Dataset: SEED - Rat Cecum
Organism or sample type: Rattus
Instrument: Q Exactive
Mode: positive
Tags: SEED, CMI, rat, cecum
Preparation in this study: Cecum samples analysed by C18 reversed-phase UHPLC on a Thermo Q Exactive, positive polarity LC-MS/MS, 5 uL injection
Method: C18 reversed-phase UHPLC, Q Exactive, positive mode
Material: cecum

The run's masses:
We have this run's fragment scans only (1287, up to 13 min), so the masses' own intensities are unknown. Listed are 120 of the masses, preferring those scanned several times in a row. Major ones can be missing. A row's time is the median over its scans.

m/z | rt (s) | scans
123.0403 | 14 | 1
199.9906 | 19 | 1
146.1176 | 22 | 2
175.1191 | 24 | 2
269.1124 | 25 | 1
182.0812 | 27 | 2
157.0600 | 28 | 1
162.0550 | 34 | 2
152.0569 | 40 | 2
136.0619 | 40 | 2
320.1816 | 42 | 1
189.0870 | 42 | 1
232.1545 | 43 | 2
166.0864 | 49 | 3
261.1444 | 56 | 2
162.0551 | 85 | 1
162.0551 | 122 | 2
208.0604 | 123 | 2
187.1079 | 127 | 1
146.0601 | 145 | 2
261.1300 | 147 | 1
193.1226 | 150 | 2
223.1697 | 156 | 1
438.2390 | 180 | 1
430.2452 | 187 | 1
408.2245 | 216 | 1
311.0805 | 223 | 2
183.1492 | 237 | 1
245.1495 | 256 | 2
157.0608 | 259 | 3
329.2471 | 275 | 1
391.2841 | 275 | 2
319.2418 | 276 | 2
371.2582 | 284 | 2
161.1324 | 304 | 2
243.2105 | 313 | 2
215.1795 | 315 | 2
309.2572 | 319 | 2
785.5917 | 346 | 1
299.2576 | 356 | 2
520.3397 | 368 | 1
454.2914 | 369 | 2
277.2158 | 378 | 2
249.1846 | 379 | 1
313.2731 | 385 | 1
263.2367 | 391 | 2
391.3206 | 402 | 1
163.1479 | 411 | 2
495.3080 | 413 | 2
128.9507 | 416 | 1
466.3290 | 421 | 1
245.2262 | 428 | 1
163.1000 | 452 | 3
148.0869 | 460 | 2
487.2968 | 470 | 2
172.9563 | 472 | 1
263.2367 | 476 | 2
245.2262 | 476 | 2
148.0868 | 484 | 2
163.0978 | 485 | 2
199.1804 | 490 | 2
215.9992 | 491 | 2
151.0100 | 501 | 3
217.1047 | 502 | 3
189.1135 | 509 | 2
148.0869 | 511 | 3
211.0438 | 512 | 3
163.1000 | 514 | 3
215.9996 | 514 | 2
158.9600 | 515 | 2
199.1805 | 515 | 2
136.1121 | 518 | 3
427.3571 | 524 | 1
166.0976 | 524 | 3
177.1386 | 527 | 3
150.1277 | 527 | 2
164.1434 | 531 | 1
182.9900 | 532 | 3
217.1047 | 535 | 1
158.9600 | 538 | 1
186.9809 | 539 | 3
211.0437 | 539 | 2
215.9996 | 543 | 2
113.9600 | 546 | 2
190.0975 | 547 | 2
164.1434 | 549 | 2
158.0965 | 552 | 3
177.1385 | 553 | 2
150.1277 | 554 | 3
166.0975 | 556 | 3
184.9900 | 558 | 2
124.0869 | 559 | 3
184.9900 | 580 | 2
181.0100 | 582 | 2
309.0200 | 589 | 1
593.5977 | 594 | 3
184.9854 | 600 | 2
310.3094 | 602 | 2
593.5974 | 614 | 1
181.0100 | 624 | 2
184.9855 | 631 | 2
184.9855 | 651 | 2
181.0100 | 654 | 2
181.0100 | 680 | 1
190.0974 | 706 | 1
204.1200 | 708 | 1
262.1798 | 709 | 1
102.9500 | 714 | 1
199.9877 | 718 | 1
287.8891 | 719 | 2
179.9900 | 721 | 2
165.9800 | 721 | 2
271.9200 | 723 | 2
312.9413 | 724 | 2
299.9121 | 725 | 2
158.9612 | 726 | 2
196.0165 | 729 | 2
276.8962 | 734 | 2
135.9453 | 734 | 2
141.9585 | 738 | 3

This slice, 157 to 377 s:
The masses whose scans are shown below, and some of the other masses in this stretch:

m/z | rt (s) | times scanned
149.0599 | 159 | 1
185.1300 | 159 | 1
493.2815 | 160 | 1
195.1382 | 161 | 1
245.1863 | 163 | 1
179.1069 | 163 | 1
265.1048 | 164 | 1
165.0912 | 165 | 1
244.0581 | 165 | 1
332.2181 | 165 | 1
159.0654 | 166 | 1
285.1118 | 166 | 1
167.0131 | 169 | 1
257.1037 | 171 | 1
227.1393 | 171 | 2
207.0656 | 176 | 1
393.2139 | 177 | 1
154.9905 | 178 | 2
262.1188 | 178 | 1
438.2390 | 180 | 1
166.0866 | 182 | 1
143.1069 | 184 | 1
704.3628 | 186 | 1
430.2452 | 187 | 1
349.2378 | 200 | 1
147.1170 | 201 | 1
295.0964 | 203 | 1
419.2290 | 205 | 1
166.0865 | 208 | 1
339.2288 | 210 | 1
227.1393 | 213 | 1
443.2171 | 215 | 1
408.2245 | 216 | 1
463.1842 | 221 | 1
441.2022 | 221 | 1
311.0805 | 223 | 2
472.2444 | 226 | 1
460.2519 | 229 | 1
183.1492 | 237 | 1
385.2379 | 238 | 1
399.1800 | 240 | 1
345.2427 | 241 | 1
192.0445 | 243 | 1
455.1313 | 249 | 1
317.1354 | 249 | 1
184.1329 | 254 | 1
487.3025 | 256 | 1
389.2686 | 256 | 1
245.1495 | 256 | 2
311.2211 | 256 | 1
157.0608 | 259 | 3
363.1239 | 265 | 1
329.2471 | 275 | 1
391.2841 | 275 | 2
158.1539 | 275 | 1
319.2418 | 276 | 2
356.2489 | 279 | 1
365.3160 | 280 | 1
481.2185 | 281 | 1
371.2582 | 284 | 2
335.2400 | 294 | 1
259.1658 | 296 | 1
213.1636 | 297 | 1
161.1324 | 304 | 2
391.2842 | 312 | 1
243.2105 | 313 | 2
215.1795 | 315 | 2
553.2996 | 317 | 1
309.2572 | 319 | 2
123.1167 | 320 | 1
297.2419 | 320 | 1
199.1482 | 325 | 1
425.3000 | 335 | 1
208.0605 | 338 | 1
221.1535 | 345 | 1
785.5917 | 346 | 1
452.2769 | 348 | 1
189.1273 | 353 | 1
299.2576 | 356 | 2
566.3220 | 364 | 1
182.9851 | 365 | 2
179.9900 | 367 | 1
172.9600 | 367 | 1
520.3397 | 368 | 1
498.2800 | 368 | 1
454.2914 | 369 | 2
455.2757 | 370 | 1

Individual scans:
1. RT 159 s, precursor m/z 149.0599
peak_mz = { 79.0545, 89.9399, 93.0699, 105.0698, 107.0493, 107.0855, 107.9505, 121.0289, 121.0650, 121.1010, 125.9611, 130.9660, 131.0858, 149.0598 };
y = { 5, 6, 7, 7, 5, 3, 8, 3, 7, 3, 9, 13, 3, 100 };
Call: Tentative composition C9H9O2+.

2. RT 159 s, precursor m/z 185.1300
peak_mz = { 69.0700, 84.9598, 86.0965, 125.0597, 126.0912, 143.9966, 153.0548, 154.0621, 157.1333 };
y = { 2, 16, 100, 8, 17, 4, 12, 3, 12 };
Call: Low-mass fragments fit 126.0912 C7H12NO+, 125.0597 C7H9O2+, 86.0965 C5H12N+. Often a marker: 86.0965 (leucine or isoleucine immonium); isomers are possible.

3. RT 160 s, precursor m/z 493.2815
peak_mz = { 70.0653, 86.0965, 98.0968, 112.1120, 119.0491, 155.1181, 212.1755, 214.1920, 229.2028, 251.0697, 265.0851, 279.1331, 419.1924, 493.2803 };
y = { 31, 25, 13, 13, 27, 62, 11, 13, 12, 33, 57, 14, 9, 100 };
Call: Tentatively O=C1C2c3cc(ccc3OC2c2ccc(O)cc2)C2CC(O)=NCCCN1CCCCNCCCN2 or a related isomer (C28H36N4O4, [M+H]+). Class: 2-arylbenzofuran flavonoids.
Structure candidates for C28H36N4O4 [M+H]+, most likely first: O=C1C2c3cc(ccc3OC2c2ccc(O)cc2)C2CC(O)=NCCCN1CCCCNCCCN2, p=0.37 | O=C1CC2NCCCCNCCCN(CCCN1)C(=O)C1c3cc2ccc3OC1c1ccc(O)cc1, p=0.08 | O=C1CC2NCCCNCCCCN(CCCN1)C(=O)C=Cc1ccc(O)c(c1)Oc1ccc2cc1, p=0.08 | O=C1CC2NCCCNCCCCN(CCCN1)C(=O)C1c3c(cccc32)OC1c1ccc(O)cc1, p=0.06 | none of these, p=0.41
Peak formulas, by exact mass: 70.0653 C4H8N+ | 86.0965 C5H12N+ | 98.0968 C6H12N+ | 112.1120 C7H14N+ | 119.0491 C8H7O+ | 155.1181 C8H15N2O+ | 212.1755 C11H22N3O+ | 214.1920 C11H24N3O+ | 229.2028 C11H25N4O+ | 251.0697 C16H11O3+ | 265.0851 C17H13O3+ | 279.1331 C14H19N2O4+ | 493.2803 C28H37N4O4+ (precursor)

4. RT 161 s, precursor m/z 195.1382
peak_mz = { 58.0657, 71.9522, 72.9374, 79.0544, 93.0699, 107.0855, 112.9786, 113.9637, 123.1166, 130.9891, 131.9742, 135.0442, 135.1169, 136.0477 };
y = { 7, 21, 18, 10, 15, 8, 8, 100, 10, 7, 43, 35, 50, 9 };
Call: Likely formula C12H18O2 ([M+H]+, ion C12H19O2+). Much of the strong signal is not assigned to this ion.

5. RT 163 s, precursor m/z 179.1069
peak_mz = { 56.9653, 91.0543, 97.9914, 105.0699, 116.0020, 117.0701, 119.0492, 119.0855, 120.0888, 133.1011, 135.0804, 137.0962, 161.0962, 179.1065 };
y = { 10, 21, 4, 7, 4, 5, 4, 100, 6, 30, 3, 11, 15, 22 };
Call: Likely formula C11H14O2 ([M+H]+, ion C11H15O2+).
Peak formulas, by exact mass: 91.0543 C7H7+ | 105.0699 C8H9+ | 117.0701 C9H9+ | 119.0855 C9H11+ | 133.1011 C10H13+ | 137.0962 C9H13O+ | 161.0962 C11H13O+ | 179.1065 C11H15O2+ (precursor)

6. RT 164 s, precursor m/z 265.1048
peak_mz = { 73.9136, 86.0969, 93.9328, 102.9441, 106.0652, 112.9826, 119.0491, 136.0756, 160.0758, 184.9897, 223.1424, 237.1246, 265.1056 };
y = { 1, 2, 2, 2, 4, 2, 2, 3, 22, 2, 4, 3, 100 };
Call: Tentative composition C12H18NaO5+. Another ion of the same compound would help confirm this.

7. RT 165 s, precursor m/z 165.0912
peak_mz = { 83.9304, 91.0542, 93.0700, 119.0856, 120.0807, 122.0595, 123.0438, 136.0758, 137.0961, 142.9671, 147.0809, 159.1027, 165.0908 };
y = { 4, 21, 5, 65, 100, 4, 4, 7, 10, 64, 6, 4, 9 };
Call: Losses from the precursor: CH2O2 to 119.0856. Low-mass fragments fit 137.0961 C9H13O+, 136.0758 C8H10NO+, 120.0807 C8H10N+, 119.0856 C9H11+, 93.0700 C7H9+, 91.0542 C7H7+. Often a marker: 120.0807 (phenylalanine immonium), 91.0542 (benzyl or tropylium); isomers are possible.

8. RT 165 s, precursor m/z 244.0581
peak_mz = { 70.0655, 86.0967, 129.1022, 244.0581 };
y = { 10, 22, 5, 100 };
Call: Ion formula C11H11NNaO4+; adduct and structure open. Another ion of the same compound would help confirm this.

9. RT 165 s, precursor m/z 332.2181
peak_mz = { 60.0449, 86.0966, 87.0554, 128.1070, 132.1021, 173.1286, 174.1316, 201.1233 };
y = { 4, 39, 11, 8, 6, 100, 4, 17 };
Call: Likely formula C15H29N3O5 ([M+H]+, ion C15H30N3O5+). Class: Carboxylic acids and derivatives.
Structure candidates for C15H29N3O5 [M+H]+, most likely first: Ser-Ile-Ile, CCC(C)C(NC(=O)C(NC(=O)C(N)CO)C(C)CC)C(=O)O, p=0.16 | Ser-Ile-Leu, CCC(C)C(NC(=O)C(N)CO)C(=O)NC(CC(C)C)C(=O)O, p=0.10 | Ser-Leu-Leu, CC(C)CC(NC(=O)C(CC(C)C)NC(=O)C(N)CO)C(=O)O, p=0.04 | Ser-Leu-Ile, CCC(C)C(NC(=O)C(CC(C)C)NC(=O)C(N)CO)C(=O)O, p=0.04 | none of these, p=0.66
Peak formulas, by exact mass: 86.0966 C5H12N+ | 87.0554 C3H7N2O+ | 128.1070 C7H14NO+ | 132.1021 C6H14NO2+ | 173.1286 C8H17N2O2+ | 201.1233 C9H17N2O3+

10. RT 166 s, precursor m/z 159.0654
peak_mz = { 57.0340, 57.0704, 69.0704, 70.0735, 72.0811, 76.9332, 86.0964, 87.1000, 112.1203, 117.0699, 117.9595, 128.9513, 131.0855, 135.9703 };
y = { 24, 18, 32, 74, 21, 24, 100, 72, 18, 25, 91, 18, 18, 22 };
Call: Low-mass fragments fit 69.0704 C5H9+, 57.0704 C4H9+, 57.0340 C3H5O+.

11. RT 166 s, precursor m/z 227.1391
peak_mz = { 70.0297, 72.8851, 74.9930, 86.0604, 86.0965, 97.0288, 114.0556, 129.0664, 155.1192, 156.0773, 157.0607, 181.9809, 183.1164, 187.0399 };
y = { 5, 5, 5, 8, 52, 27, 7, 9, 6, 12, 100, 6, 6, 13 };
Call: Tentatively pentobarbital, CCCC(C)C1(CC)C(=O)NC(=O)NC1=O or a related isomer (C11H18N2O3, [M+H]+).
Structure candidates for C11H18N2O3 [M+H]+, most likely first: pentobarbital, CCCC(C)C1(CC)C(=O)NC(=O)NC1=O, p=0.42 | 5-ethyl-5-pentan-3-yl-1,3-diazinane-2,4,6-trione, CCC(CC)C1(CC)C(=O)NC(=O)NC1=O, p=0.11 | 5-ethyl-1-pentan-2-yl-1,3-diazinane-2,4,6-trione, CCCC(C)N1C(=O)NC(=O)C(CC)C1=O, p=0.04 | 5-ethyl-5-(3-methylbutan-2-yl)-1,3-diazinane-2,4,6-trione, CCC1(C(C)C(C)C)C(=O)NC(=O)NC1=O, p=0.04 | none of these, p=0.39
Peak formulas, by exact mass: 70.0297 C3H4NO+ | 86.0604 C4H8NO+ | 86.0965 C5H12N+ | 97.0288 C5H5O2+ | 114.0556 C5H8NO2+ | 129.0664 C5H9N2O2+ | 157.0607 C6H9N2O3+

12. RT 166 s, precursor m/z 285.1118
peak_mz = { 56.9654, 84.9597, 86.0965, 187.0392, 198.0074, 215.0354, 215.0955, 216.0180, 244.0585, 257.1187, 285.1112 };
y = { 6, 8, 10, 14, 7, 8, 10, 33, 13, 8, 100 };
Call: Likely calcium adduct ion: CaC11H21N2O4+.

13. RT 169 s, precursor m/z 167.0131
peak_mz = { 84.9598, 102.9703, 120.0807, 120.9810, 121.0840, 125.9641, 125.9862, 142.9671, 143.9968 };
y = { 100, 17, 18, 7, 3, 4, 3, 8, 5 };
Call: Likely calcium adduct ion: CaC5H7N2O2+.

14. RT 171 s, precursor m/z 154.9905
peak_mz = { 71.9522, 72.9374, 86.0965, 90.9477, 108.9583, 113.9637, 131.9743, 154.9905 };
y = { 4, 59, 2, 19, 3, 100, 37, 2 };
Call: Reads as inorganic or metal-containing ion.

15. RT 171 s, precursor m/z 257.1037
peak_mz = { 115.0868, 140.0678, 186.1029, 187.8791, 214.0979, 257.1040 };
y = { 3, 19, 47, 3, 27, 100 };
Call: [M+H]+ of C13H12N4O2, probably Lumiflavin, Cc1cc2nc3c(O)nc(=O)nc-3n(C)c2cc1C.
Structure candidates for C13H12N4O2 [M+H]+, most likely first: Lumiflavin, Cc1cc2nc3c(O)nc(=O)nc-3n(C)c2cc1C, p=0.81 | none of these, p=0.19
Peak formulas, by exact mass: 186.1029 C11H12N3+ | 214.0979 C12H12N3O+ | 257.1040 C13H13N4O2+ (precursor)

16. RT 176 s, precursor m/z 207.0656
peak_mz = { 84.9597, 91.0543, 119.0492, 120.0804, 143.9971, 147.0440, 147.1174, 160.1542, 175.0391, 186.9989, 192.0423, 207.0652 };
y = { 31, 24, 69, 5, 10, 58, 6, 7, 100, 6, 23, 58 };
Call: [M+H-H2O]+, C11H12O5, COc1cc(C=CC(=O)O)cc(OC)c1O, Sinapic acid [level 2].
Peak formulas, by exact mass: 91.0543 C7H7+ benzyl/tropylium | 119.0492 C8H7O+ | 147.0440 C9H7O2+ coumaroyl acylium | 175.0391 C10H7O3+ | 192.0423 C10H8O4+• | 207.0652 C11H11O4+ (precursor)

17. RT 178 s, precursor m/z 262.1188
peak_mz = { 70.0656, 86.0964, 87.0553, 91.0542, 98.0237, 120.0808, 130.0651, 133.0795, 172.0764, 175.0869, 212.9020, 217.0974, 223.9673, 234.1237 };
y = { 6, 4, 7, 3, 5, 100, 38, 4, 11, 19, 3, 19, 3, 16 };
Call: Likely formula C13H15N3O3 ([M+H]+, ion C13H16N3O3+). Class: Carboxylic acids and derivatives.
Structure candidates, most likely first: 2-[(2S,5S)-5-benzyl-3,6-dioxopiperazin-2-yl]acetamide, NC(=O)CC1NC(=O)C(Cc2ccccc2)NC1=O as [M+H]+ (in silico), p=0.15 | asparaginyl-phenylalanine, NC(=O)CC(N)C(=O)NC(Cc1ccccc1)C(=O)O as [M+H-H2O]+, p=0.08 | none of these, p=0.77
Peak formulas, by exact mass: 70.0656 C4H8N+ | 86.0964 C5H12N+ | 87.0553 C3H7N2O+ | 98.0237 C4H4NO2+ | 120.0808 C8H10N+ | 130.0651 C9H8N+ | 172.0764 C11H10NO+ | 175.0869 C10H11N2O+ | 217.0974 C12H13N2O2+ | 234.1237 C12H16N3O2+

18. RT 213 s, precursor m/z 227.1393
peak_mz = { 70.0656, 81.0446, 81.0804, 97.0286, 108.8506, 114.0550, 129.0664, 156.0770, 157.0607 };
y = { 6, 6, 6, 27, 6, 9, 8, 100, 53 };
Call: Ion formula C11H19N2O3+; adduct and structure open. This scan alone may not settle the call.

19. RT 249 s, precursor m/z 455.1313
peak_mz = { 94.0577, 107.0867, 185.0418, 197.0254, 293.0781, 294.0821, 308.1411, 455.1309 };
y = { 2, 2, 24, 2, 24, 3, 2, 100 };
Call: Likely formula C22H24O9 ([M+Na]+, ion C22H24NaO9+).
Peak formulas, by exact mass: 185.0418 C6H10NaO5+ | 293.0781 C16H14NaO4+ | 455.1309 C22H24NaO9+ (precursor)

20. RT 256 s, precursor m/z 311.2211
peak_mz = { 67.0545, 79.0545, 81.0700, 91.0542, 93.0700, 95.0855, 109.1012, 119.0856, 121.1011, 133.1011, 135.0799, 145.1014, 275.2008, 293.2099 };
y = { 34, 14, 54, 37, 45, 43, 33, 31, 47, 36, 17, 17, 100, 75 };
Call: Ion formula C18H31O4+; adduct and structure open. Class: Fatty Acyls.
Peak formulas, by exact mass: 67.0545 C5H7+ | 79.0545 C6H7+ | 81.0700 C6H9+ | 91.0542 C7H7+ | 93.0700 C7H9+ | 95.0855 C7H11+ | 109.1012 C8H13+ | 119.0856 C9H11+ | 121.1011 C9H13+ | 133.1011 C10H13+ | 135.0799 C9H11O+ | 145.1014 C11H13+ | 275.2008 C18H27O2+ | 293.2099 C18H29O3+

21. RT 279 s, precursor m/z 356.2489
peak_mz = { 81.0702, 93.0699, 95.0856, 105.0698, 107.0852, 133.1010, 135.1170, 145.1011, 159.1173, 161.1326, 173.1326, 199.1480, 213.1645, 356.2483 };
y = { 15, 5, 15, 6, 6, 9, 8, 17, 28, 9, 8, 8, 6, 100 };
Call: Low-mass fragments fit 145.1011 C11H13+, 135.1170 C10H15+, 133.1010 C10H13+, 107.0852 C8H11+, 105.0698 C8H9+, 95.0856 C7H11+, 93.0699 C7H9+, 81.0702 C6H9+.

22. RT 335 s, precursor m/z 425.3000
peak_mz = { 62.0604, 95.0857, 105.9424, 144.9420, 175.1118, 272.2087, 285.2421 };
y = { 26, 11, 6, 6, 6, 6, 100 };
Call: Ranked ion formulas (unconfirmed): C23H41N2O5+, score 0.55. Top candidate: [M+H]+ of C23H40N2O5. If C23H41N2O5+: assigned product ions: 285.2421 C17H33O3+, 175.1118 C12H15O+, 95.0857 C7H11+, 62.0604 C2H8NO+.

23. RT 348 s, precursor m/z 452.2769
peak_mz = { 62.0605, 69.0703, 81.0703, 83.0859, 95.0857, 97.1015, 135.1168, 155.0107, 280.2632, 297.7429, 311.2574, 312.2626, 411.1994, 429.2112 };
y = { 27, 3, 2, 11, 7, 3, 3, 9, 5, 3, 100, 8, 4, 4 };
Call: Fragments are those of a lysophosphatidylethanolamine. Mass fits LPE 16:1, C21H42NO7P, as [M+H]+.
Peak formulas, by exact mass: 62.0605 C2H8NO+ | 83.0859 C6H11+ | 95.0857 C7H11+ | 155.0107 C3H8O5P+ | 280.2632 C18H34NO+ | 311.2574 C19H35O3+

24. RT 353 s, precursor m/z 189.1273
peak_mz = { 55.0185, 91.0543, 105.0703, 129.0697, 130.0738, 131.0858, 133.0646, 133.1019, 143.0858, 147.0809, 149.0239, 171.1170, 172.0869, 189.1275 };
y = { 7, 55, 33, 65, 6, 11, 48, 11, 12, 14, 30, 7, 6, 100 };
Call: Ion formula C13H17O+; adduct and structure open.
Peak formulas, by exact mass: 55.0185 C3H3O+ | 91.0543 C7H7+ | 105.0703 C8H9+ | 129.0697 C10H9+ | 131.0858 C10H11+ | 133.0646 C9H9O+ | 133.1019 C10H13+ | 143.0858 C11H11+ | 147.0809 C10H11O+ | 171.1170 C13H15+ | 189.1275 C13H17O+ (precursor)

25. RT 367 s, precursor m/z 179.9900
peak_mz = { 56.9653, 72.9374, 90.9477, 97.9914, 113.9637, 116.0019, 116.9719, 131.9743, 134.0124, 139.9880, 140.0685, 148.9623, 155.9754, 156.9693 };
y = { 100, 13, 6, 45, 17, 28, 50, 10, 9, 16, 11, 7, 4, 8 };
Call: Reads as inorganic or metal-containing ion.

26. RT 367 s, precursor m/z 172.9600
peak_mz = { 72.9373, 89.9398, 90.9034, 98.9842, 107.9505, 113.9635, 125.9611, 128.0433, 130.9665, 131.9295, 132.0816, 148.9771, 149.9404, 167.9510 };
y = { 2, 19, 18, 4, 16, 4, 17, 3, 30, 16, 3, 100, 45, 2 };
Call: Reads as inorganic or metal-containing ion.

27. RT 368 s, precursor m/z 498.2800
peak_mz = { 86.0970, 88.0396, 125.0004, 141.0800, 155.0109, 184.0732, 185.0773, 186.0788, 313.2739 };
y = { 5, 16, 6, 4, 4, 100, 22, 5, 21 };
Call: A weak lead: LPS 16:0, C22H44NO9P, [M+H]+.
Peak formulas, by exact mass: 86.0970 C5H12N+ | 88.0396 C3H6NO2+ | 125.0004 C2H6O4P+ | 155.0109 C3H8O5P+ | 184.0732 C5H15NO4P+ | 313.2739 C19H37O3+

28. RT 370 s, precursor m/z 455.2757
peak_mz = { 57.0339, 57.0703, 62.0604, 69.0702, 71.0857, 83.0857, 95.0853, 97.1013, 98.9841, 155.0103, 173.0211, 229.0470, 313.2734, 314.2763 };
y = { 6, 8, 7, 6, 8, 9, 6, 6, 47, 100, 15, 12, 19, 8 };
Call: A weak lead: LPG O-15:1, C21H43O8P, [M+H]+.
Peak formulas, by exact mass: 57.0339 C3H5O+ | 57.0703 C4H9+ | 69.0702 C5H9+ | 71.0857 C5H11+ | 83.0857 C6H11+ | 95.0853 C7H11+ | 97.1013 C7H13+ | 98.9841 H4O4P+ | 155.0103 C3H8O5P+ | 173.0211 C3H10O6P+ | 229.0470 C6H14O7P+ | 313.2734 C19H37O3+

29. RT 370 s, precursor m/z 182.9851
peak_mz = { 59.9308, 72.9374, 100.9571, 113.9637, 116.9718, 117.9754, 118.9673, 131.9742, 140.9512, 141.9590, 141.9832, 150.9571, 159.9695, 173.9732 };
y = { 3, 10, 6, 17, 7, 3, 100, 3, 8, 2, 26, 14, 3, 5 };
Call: Reads as inorganic or metal-containing ion.

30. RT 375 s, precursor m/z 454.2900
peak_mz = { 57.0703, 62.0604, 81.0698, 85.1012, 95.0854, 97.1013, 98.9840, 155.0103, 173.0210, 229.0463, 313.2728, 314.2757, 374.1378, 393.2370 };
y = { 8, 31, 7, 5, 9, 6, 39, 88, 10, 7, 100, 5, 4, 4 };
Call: Low-mass fragments fit 97.1013 C7H13+, 95.0854 C7H11+, 81.0698 C6H9+, 62.0604 C2H8NO+, 57.0703 C4H9+.

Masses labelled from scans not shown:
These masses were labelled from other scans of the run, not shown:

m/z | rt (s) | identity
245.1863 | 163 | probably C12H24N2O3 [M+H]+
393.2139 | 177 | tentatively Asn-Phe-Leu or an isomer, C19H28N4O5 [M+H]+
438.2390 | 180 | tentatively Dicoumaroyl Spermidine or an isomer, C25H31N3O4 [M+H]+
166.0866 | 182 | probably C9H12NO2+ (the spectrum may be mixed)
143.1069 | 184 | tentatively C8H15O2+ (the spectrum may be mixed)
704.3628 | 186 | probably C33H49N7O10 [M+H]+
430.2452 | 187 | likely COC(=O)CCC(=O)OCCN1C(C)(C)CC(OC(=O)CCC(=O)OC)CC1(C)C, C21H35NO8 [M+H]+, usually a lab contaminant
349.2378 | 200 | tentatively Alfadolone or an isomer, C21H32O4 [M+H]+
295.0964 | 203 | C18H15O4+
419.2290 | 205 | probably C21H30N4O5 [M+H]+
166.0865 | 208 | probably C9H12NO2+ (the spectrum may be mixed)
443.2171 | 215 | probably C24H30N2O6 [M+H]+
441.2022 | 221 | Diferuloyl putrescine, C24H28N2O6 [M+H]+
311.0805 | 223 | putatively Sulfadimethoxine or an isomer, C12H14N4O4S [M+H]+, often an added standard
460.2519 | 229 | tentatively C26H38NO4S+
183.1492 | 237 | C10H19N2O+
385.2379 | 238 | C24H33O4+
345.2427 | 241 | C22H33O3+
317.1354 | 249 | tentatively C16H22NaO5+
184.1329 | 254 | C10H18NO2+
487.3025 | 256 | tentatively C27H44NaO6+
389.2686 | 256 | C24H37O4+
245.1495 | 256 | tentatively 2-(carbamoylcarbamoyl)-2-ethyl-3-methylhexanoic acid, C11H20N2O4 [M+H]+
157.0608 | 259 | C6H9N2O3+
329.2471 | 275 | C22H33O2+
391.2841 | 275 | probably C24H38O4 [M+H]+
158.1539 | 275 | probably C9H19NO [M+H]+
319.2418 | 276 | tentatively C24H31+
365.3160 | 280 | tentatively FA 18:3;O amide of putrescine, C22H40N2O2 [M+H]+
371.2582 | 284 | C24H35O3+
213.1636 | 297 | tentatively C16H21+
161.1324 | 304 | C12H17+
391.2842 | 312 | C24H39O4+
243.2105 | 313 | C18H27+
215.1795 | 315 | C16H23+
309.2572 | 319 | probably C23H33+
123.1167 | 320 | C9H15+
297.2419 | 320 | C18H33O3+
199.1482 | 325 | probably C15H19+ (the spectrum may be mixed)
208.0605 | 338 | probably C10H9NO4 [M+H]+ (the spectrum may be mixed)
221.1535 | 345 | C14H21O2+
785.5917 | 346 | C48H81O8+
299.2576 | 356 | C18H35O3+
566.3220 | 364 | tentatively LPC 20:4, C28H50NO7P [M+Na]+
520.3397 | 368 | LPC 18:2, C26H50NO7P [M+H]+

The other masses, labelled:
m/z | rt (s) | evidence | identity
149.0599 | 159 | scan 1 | tentatively C9H9O2+
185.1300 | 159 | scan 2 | not assigned
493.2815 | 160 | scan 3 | tentatively O=C1C2c3cc(ccc3OC2c2ccc(O)cc2)C2CC(O)=NCCCN1CCCCNCCCN2 or an isomer, C28H36N4O4 [M+H]+
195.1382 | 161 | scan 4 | probably C12H18O2 [M+H]+ (the spectrum may be mixed)
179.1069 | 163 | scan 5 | probably C11H14O2 [M+H]+
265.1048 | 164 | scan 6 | tentatively C12H18NaO5+
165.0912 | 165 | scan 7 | not assigned
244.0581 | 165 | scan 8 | probably C11H11NNaO4+
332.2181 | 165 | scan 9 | probably C15H29N3O5 [M+H]+
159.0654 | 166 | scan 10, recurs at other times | not assigned (perhaps background, or a peak's tail)
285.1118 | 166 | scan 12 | probably a calcium adduct ion
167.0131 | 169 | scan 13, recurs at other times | probably a calcium adduct ion (perhaps background, or a peak's tail)
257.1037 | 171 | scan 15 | likely Lumiflavin, C13H12N4O2 [M+H]+
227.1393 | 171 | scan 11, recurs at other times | tentatively pentobarbital or an isomer, C11H18N2O3 [M+H]+ (perhaps background, or a peak's tail)
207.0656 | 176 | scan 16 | putatively Sinapic acid, C11H12O5 [M+H-H2O]+
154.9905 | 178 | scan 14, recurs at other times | probably an inorganic or metal-containing ion (perhaps background, or a peak's tail)
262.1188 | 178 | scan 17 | probably C13H15N3O3 [M+H]+
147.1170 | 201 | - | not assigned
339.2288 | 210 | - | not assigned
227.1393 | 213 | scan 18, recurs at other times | probably C11H19N2O3+ (perhaps background, or a peak's tail)
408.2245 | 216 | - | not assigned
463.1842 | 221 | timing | probably [M+Na]+ of the molecule that gives 441.2022 (Diferuloyl putrescine)
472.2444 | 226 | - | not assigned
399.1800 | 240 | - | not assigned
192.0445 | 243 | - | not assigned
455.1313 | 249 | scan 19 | probably C22H24O9 [M+Na]+
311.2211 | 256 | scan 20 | C18H31O4+
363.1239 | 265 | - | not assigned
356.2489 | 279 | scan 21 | not assigned
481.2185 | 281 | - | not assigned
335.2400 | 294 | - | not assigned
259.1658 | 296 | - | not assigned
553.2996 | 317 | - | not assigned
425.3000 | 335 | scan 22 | not assigned
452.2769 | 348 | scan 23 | LPE 16:1, C21H42NO7P [M+H]+
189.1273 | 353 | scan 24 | C13H17O+
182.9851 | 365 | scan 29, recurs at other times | probably an inorganic or metal-containing ion (perhaps background, or a peak's tail)
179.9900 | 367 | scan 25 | probably an inorganic or metal-containing ion
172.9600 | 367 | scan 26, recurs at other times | probably an inorganic or metal-containing ion (perhaps background, or a peak's tail)
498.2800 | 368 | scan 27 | tentatively LPS 16:0, C22H44NO9P [M+H]+
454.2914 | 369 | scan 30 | not assigned
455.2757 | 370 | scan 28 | tentatively LPG O-15:1, C21H43O8P [M+H]+

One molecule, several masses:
- At 221 s, 2 masses probably come from one molecule, Diferuloyl putrescine (C24H28N2O6): 441.2022 [M+H]+ and 463.1842 [M+Na]+.